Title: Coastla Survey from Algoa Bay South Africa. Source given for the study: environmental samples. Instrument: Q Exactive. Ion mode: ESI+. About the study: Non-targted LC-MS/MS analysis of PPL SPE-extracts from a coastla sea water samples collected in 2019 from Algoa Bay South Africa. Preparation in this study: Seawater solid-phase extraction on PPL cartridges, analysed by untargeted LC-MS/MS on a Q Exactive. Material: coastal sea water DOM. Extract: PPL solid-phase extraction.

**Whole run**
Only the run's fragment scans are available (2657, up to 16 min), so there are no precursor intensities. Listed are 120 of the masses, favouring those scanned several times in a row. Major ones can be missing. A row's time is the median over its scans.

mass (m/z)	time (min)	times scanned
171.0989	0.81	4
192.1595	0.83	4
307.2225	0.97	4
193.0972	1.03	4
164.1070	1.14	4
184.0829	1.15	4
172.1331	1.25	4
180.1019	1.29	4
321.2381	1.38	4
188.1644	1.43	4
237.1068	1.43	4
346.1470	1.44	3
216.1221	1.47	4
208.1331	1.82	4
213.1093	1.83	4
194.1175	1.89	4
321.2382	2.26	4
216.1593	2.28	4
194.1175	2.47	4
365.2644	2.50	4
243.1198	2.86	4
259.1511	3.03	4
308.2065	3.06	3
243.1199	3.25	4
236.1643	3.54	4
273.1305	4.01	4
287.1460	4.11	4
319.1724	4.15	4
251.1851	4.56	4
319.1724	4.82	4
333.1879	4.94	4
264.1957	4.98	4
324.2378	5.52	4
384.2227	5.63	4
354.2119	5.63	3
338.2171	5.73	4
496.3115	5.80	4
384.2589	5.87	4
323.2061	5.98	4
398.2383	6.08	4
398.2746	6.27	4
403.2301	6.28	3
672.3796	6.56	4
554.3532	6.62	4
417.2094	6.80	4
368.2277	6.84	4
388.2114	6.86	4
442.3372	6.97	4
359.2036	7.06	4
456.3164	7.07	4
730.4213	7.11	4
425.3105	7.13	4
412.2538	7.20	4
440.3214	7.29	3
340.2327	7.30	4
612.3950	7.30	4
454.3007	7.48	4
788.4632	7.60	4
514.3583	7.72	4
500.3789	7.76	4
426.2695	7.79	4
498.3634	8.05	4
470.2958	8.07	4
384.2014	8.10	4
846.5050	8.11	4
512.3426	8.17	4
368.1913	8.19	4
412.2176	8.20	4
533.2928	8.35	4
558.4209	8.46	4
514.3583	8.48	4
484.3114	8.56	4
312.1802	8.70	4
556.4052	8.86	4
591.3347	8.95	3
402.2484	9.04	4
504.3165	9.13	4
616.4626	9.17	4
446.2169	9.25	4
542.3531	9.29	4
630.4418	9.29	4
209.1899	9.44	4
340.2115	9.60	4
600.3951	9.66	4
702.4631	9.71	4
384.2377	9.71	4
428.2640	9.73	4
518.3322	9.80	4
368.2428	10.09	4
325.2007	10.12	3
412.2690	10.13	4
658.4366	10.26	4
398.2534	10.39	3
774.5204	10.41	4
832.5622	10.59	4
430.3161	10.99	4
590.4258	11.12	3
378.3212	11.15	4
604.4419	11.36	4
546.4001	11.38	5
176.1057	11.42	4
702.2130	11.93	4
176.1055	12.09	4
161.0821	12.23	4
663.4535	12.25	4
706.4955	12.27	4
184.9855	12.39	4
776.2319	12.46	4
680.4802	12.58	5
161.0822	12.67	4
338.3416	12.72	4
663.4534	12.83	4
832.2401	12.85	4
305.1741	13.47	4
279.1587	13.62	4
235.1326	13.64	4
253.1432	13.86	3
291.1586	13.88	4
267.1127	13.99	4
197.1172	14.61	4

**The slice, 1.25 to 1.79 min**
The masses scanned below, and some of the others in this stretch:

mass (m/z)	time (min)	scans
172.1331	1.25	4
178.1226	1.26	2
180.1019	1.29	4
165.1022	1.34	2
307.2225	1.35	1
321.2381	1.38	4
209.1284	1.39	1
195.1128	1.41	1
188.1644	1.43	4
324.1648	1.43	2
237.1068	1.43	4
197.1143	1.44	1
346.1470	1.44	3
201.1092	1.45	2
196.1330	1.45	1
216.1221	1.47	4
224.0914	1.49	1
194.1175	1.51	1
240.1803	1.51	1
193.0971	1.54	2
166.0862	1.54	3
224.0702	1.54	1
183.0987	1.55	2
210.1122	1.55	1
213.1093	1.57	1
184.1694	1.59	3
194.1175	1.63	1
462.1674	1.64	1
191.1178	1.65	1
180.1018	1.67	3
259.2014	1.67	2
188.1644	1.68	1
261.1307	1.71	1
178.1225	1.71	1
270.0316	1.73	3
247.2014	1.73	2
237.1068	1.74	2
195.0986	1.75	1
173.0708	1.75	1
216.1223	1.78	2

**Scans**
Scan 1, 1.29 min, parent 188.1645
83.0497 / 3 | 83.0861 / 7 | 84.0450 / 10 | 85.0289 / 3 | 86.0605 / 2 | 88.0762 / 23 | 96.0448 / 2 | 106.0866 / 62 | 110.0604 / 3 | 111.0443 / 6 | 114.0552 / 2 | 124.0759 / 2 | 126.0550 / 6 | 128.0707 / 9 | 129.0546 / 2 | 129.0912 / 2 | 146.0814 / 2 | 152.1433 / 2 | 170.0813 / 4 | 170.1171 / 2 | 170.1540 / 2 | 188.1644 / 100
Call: Ion C10H22NO2+, likely [M+H]+ of C10H21NO2; structure open. Confidence 0.97.
Peak assignments: 188.1644 C10H22NO2+ (precursor); 106.0866 C4H12NO2+; 88.0762 C4H10NO+; 85.0289 C4H5O2+; 84.0450 C4H6NO+; 83.0861 C6H11+; 83.0497 C5H7O+
Chance of each structure for C10H21NO2 [M+H]+: Cyclohexyldiethanolamine, OCCN(CCO)C1CCCCC1: 13%; not listed: 87%

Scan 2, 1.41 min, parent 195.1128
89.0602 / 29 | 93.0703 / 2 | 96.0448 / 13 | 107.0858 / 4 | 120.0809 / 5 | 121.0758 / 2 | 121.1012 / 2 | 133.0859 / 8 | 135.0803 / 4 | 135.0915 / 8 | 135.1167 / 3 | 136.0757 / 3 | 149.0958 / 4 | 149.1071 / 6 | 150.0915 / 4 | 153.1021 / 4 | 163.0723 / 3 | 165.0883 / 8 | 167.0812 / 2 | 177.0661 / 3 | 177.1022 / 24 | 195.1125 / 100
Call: Composition C10H15N2O2+; not identified further. Confidence 0.99.
Peak assignments: 195.1125 C10H15N2O2+ (precursor); 177.1022 C10H13N2O+; 167.0812 C8H11N2O2+; 153.1021 C8H13N2O+; 150.0915 C9H12NO+; 149.1071 C9H13N2+; 136.0757 C8H10NO+; 135.0915 C8H11N2+; 135.0803 C9H11O+; 121.1012 C9H13+; 121.0758 C7H9N2+; 120.0809 C8H10N+; 107.0858 C8H11+; 96.0448 C5H6NO+; 93.0703 C7H9+

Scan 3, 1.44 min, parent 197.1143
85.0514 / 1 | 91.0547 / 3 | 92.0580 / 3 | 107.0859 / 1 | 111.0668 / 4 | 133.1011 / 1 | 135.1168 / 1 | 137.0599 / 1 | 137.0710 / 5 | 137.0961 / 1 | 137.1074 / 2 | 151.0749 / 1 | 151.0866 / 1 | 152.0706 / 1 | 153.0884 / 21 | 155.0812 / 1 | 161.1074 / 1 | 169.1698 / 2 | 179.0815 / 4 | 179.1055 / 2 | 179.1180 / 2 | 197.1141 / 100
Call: Ion C7H13N6O+, likely [M+H]+ of C7H12N6O; structure open. Confidence 0.87.
Peak assignments: 197.1141 C7H13N6O+ (precursor); 111.0668 C4H7N4+
Chance of each structure for C7H12N6O [M+H]+: 6-morpholin-4-yl-1,3,5-triazine-2,4-diamine, Nc1nc(N)nc(N2CCOCC2)n1: 14%; not listed: 86%

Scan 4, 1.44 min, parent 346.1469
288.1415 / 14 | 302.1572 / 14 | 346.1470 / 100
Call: Ion C13H25NNaO8+, likely [M+Na]+ of C13H25NO8; structure open. Another ion of the same compound would help confirm this. Confidence 0.72.
Peak assignments: 346.1470 C13H25NNaO8+ (precursor); 302.1572 C12H25NNaO6+; 288.1415 C11H23NNaO6+

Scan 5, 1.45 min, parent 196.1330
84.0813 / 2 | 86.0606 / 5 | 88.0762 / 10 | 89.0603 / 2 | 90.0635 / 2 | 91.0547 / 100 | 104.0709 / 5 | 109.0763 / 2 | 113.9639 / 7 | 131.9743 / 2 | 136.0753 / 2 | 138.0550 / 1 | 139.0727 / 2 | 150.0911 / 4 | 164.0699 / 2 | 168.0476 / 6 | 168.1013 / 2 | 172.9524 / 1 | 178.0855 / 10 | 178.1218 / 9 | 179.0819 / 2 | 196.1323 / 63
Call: Composition C11H18NO2+; not identified further. Confidence 0.99. Likely class: Benzene and substituted derivatives.
Peak assignments: 196.1323 C11H18NO2+ (precursor); 104.0709 C4H10NO2+; 91.0547 C7H7+; 88.0762 C4H10NO+; 86.0606 C4H8NO+

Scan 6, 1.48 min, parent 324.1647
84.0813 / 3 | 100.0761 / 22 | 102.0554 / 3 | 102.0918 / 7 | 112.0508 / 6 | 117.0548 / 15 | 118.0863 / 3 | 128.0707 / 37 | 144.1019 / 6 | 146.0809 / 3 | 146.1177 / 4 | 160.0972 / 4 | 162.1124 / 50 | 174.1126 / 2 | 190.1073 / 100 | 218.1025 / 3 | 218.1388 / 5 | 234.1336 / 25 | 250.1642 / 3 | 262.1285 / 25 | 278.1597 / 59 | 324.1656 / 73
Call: Comes out with scan 4, and together they fit one molecule, C13H25NO8, as [M+Na]+ there and [M+H]+ here. The ion is then C13H26NO8+.
Peak assignments: 324.1656 C13H26NO8+ (precursor); 278.1597 C12H24NO6+; 262.1285 C11H20NO6+; 234.1336 C10H20NO5+; 218.1388 C10H20NO4+; 190.1073 C8H16NO4+; 162.1124 C7H16NO3+; 160.0972 C7H14NO3+; 146.1177 C7H16NO2+; 144.1019 C7H14NO2+; 128.0707 C6H10NO2+; 117.0548 C5H9O3+; 102.0918 C5H12NO+; 100.0761 C5H10NO+

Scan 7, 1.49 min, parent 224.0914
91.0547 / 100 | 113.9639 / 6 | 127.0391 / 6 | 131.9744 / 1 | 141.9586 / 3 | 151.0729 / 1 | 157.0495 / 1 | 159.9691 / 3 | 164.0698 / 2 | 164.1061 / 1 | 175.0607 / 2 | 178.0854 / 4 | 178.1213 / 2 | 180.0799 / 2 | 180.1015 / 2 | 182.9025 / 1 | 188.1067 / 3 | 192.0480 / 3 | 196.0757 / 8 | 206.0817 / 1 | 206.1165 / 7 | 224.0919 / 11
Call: Composition C11H14NO4+; not identified further. Confidence 1.00. Likely class: Carboxylic acids and derivatives.
Peak assignments: 224.0919 C11H14NO4+ (precursor); 178.0854 C10H12NO2+; 127.0391 C6H7O3+; 91.0547 C7H7+

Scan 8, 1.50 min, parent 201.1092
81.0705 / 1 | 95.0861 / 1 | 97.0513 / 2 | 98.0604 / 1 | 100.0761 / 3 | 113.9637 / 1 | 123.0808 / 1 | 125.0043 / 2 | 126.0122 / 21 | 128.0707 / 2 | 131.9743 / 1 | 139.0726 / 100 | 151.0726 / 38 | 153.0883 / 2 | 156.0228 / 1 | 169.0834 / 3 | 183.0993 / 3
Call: Tentative composition C6H13N6O2+. Confidence 0.82.
Chance of each structure for C6H12N6O2 [M+H]+: COCNc1nc(N)nc(NCO)n1: 41%; not listed: 59%

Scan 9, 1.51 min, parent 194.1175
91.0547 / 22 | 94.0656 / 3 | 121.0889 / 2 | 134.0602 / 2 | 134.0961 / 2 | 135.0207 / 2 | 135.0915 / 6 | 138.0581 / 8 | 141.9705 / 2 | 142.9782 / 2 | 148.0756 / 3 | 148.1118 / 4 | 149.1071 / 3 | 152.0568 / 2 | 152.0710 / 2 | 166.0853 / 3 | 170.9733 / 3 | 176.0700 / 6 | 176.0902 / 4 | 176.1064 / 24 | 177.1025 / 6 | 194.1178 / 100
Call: Composition C11H16NO2+; not identified further. A better scan would help confirm this. Confidence 0.97.
Peak assignments: 194.1178 C11H16NO2+ (precursor); 176.1064 C11H14NO+; 152.0710 C8H10NO2+; 148.1118 C10H14N+; 148.0756 C9H10NO+; 134.0961 C9H12N+; 134.0602 C8H8NO+; 94.0656 C6H8N+; 91.0547 C7H7+

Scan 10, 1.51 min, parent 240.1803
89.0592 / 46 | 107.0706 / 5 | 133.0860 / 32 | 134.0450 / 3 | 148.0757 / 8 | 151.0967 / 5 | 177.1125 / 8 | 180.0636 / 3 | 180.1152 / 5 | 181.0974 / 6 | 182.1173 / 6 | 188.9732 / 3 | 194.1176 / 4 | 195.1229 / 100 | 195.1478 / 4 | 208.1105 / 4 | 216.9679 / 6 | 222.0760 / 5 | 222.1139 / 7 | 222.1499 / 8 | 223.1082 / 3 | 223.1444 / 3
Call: Ion C10H26NO5+, likely [M+NH4]+ of C10H22O5; structure open. Confidence 0.78. Likely class: Organooxygen compounds. A better scan would help confirm this.
Peak assignments: 195.1229 C8H19O5+; 177.1125 C8H17O4+; 151.0967 C6H15O4+; 107.0706 C4H11O3+; 89.0592 C4H9O2+
Chance of each structure for C10H22O5 [M+NH4]+: 3,6,9,12-Tetraoxatetradecan-1-ol, CCOCCOCCOCCOCCO: 35%; not listed: 65%

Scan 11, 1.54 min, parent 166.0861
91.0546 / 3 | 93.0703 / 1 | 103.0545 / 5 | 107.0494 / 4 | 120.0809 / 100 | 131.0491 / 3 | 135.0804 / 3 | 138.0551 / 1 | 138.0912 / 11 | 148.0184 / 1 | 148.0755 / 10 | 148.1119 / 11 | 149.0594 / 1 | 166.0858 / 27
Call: Composition C9H12NO2+; not identified further. Confidence 1.00. Likely class: Carboxylic acids and derivatives.
Peak assignments: 166.0858 C9H12NO2+ (precursor); 148.0755 C9H10NO+; 138.0912 C8H12NO+; 120.0809 C8H10N+; 103.0545 C8H7+

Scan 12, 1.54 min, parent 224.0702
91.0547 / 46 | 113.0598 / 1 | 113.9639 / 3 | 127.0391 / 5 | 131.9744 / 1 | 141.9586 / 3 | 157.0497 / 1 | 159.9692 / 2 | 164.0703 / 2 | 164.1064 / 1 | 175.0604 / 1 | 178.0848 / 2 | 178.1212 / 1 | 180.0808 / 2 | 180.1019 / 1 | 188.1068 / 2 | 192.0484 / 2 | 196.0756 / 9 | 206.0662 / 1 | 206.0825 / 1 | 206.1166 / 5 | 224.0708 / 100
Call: Tentative composition C14H10NO2+.

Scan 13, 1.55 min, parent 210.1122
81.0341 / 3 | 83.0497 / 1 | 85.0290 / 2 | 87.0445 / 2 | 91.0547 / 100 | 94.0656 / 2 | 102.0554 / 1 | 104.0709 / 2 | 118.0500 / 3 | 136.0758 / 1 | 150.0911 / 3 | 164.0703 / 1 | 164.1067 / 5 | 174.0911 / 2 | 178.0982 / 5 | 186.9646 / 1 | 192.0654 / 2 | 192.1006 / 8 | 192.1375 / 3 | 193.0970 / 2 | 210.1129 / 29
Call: Composition C11H16NO3+; not identified further. Confidence 1.00. Likely class: Carboxylic acids and derivatives.
Peak assignments: 210.1129 C11H16NO3+ (precursor); 164.1067 C10H14NO+; 91.0547 C7H7+

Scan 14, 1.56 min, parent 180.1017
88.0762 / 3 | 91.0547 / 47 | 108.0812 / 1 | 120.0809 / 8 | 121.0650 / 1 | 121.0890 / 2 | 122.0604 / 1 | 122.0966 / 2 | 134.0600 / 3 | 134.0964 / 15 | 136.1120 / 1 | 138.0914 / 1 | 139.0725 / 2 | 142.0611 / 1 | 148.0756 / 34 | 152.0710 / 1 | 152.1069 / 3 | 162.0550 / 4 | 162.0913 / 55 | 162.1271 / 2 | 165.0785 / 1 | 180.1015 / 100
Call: Ion C10H14NO2+, likely [M+H]+ of C10H13NO2; structure open. Confidence 0.87.
Peak assignments: 180.1015 C10H14NO2+ (precursor); 162.0913 C10H12NO+; 152.1069 C9H14NO+; 148.0756 C9H10NO+; 134.0964 C9H12N+; 134.0600 C8H8NO+; 122.0966 C8H12N+; 120.0809 C8H10N+; 91.0547 C7H7+; 88.0762 C4H10NO+

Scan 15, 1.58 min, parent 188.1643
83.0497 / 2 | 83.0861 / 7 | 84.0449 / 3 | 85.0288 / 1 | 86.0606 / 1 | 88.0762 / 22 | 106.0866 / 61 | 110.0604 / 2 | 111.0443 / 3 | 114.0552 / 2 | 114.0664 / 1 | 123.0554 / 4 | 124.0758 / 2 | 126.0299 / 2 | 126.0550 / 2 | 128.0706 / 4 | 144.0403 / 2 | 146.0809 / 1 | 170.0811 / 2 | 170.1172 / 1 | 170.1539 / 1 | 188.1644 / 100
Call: [M+H]+ of C10H21NO2; best candidate, uncertain: Cyclohexyldiethanolamine, OCCN(CCO)C1CCCCC1. Confidence 0.68. Likely class: Organonitrogen compounds.
Peak assignments: 188.1644 C10H22NO2+ (precursor); 106.0866 C4H12NO2+; 88.0762 C4H10NO+; 84.0449 C4H6NO+; 83.0861 C6H11+
Chance of each structure for C10H21NO2 [M+H]+: Cyclohexyldiethanolamine, OCCN(CCO)C1CCCCC1: 68%; not listed: 32%

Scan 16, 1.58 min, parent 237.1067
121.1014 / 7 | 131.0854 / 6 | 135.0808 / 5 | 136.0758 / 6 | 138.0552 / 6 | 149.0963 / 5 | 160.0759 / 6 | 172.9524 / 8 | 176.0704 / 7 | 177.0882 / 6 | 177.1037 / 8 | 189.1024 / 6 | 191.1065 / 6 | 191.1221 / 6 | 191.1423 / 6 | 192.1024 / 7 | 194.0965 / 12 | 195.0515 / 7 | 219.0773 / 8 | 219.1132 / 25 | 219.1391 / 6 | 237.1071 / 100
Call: Composition C7H14N6NaO2+; not identified further. Another ion of the same compound would help confirm this.

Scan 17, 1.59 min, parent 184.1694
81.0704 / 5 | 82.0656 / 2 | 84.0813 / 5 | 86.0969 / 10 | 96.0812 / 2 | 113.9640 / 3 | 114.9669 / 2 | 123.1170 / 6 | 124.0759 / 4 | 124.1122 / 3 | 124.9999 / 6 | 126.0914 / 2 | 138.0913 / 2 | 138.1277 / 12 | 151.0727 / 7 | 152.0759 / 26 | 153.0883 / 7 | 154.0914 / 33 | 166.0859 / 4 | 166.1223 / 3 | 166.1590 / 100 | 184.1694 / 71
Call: Ion C11H22NO+, likely [M+H]+ of C11H21NO; structure open. Confidence 0.83.
Peak assignments: 184.1694 C11H22NO+ (precursor); 166.1590 C11H20N+; 138.1277 C9H16N+; 123.1170 C9H15+; 86.0969 C5H12N+; 84.0813 C5H10N+; 81.0704 C6H9+

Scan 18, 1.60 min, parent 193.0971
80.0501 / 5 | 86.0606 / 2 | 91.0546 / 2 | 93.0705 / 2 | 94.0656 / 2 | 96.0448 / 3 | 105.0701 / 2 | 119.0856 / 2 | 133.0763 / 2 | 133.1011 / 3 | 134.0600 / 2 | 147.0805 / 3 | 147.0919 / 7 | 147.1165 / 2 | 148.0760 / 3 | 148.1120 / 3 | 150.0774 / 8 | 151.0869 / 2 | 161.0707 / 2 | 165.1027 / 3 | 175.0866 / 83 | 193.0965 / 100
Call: Composition C10H13N2O2+; not identified further. Confidence 1.00.
Peak assignments: 193.0965 C10H13N2O2+ (precursor); 175.0866 C10H11N2O+; 147.0919 C9H11N2+; 80.0501 C5H6N+

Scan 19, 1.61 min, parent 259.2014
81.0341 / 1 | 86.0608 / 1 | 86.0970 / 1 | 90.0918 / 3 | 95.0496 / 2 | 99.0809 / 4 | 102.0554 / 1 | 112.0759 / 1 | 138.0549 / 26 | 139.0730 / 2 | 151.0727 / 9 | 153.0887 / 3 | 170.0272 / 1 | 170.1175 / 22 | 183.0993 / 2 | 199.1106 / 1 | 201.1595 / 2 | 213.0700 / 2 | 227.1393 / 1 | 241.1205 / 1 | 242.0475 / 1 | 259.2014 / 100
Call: Fragments with one fitting formula: 170.1175 C9H16NO2+, 99.0809 C6H11O+, 90.0918 C4H12NO+.

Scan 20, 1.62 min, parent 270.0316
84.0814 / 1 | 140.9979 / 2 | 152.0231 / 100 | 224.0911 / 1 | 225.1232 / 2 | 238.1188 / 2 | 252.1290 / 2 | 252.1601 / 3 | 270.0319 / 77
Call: Likely Emtricitabine, Nc1nc(=O)n(C2CSC(CO)O2)cc1F (C8H10FN3O3S, [M+Na]+). Confidence 0.85. Likely class: Nucleoside and nucleotide analogues.
Peak assignments: 270.0319 C8H10FN3NaO3S+ (precursor); 152.0231 C4H4FN3NaO+
Chance of each structure for C8H10FN3O3S [M+Na]+: Emtricitabine, Nc1nc(=O)n(C2CSC(CO)O2)cc1F: 85%; not listed: 15%

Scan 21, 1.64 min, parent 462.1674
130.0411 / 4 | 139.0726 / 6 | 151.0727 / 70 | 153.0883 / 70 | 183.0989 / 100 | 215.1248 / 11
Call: No annotation.

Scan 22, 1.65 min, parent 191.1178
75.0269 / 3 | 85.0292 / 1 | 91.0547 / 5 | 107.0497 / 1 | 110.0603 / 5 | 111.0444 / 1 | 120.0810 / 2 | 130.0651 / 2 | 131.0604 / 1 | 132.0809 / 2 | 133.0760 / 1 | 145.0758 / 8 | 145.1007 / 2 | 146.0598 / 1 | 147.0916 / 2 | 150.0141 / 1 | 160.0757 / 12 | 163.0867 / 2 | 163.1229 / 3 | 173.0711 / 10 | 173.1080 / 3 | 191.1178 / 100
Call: Ion C11H15N2O+, likely [M+H]+ of C11H14N2O; structure open. Confidence 0.77.
Peak assignments: 191.1178 C11H15N2O+ (precursor); 173.1080 C11H13N2+; 163.1229 C10H15N2+; 163.0867 C9H11N2O+; 160.0757 C10H10NO+; 147.0916 C9H11N2+; 146.0598 C9H8NO+; 145.0758 C9H9N2+; 133.0760 C8H9N2+; 132.0809 C9H10N+; 131.0604 C8H7N2+; 130.0651 C9H8N+; 120.0810 C8H10N+; 110.0603 C6H8NO+; 107.0497 C7H7O+; 91.0547 C7H7+

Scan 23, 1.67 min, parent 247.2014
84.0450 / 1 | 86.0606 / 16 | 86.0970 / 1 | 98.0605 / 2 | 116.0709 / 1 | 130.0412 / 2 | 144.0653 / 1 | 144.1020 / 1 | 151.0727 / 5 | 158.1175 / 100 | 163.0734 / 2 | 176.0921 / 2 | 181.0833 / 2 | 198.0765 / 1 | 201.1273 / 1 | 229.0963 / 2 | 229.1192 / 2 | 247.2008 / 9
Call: Candidate ion formulas, none certain: C12H27N2O3+ 0.66. Assuming C12H27N2O3+: assigned ions: 158.1175 C8H16NO2+, 86.0606 C4H8NO+.

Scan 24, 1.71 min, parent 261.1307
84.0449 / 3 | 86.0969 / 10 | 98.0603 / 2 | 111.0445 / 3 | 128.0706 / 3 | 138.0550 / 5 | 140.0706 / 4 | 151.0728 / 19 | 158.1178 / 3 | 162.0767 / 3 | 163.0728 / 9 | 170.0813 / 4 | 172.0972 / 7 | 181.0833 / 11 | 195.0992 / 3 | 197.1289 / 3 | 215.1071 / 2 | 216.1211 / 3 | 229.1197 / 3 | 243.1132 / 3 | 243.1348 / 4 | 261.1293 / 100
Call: Fragments with one fitting formula: 158.1178 C8H16NO2+, 140.0706 C7H10NO2+, 138.0550 C7H8NO2+, 128.0706 C6H10NO2+, 98.0603 C5H8NO+, 86.0969 C5H12N+, 84.0449 C4H6NO+. Commonly read as 86.0969 (leucine or isoleucine immonium), 84.0449 (glutamate or glutamine fragment), though other structures fit.

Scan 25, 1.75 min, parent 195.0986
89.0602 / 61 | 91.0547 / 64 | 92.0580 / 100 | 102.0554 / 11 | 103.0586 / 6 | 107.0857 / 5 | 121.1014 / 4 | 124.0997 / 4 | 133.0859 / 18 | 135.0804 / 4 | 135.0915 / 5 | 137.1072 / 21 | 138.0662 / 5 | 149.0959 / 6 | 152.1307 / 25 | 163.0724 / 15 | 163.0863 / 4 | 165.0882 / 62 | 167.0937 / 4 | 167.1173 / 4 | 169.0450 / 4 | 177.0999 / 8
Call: Tentative composition C9H16NaO3+. Another ion of the same compound would help confirm this. Confidence 0.81.
Peak assignments: 165.0882 C8H14NaO2+; 163.0724 C8H12NaO2+; 135.0804 C9H11O+; 133.0859 C6H13O3+; 107.0857 C8H11+; 91.0547 C7H7+; 89.0602 C4H9O2+

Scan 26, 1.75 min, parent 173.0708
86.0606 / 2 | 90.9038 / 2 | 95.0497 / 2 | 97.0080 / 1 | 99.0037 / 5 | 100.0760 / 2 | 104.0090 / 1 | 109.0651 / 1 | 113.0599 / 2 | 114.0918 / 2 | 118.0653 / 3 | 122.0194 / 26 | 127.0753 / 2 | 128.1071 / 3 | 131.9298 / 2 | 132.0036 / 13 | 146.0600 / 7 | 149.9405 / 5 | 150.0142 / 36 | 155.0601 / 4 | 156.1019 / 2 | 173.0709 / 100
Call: Tentative composition C10H9N2O+. This spectrum alone may not be enough to confirm it.

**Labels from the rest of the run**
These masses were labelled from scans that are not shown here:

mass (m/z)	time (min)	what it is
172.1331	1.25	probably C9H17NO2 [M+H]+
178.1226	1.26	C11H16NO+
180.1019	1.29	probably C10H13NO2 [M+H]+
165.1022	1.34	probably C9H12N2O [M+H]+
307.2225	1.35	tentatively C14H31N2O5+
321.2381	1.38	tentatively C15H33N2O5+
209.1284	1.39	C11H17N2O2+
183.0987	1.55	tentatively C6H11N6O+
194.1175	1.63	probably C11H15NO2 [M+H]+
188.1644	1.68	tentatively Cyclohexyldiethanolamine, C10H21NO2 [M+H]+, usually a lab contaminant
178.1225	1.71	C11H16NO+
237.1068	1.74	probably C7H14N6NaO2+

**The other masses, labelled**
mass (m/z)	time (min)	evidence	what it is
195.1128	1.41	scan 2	C10H15N2O2+
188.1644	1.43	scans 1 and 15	tentatively Cyclohexyldiethanolamine, C10H21NO2 [M+H]+, usually a lab contaminant
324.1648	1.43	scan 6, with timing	probably [M+H]+ of the molecule that gives 346.1470 (C13H25NO8)
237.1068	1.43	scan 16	probably C7H14N6NaO2+
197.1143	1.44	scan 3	probably C7H12N6O [M+H]+
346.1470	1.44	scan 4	probably C13H25NO8 [M+Na]+
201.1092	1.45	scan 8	tentatively C6H13N6O2+
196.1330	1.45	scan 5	C11H18NO2+
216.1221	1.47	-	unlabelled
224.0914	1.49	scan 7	C11H14NO4+
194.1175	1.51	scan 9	probably C11H16NO2+
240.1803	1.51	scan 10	probably C10H22O5 [M+NH4]+
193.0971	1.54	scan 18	C10H13N2O2+
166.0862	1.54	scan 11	C9H12NO2+
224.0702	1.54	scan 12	tentatively C14H10NO2+
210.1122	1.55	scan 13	C11H16NO3+
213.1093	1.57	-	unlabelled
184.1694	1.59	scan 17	probably C11H21NO [M+H]+
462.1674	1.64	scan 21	unlabelled
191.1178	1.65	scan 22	probably C11H14N2O [M+H]+
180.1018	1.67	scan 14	probably C10H13NO2 [M+H]+
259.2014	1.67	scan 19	unlabelled
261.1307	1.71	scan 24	unlabelled
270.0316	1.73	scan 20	likely Emtricitabine, C8H10FN3O3S [M+Na]+
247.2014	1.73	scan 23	unlabelled
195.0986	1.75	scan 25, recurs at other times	tentatively C9H16NaO3+ (perhaps background, or a peak's tail)
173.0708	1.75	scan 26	tentatively C10H9N2O+
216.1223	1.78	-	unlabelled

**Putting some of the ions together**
- At 1.44 min, 2 masses probably come from one molecule, C13H25NO8: 346.1470 [M+Na]+ and 324.1648 [M+H]+.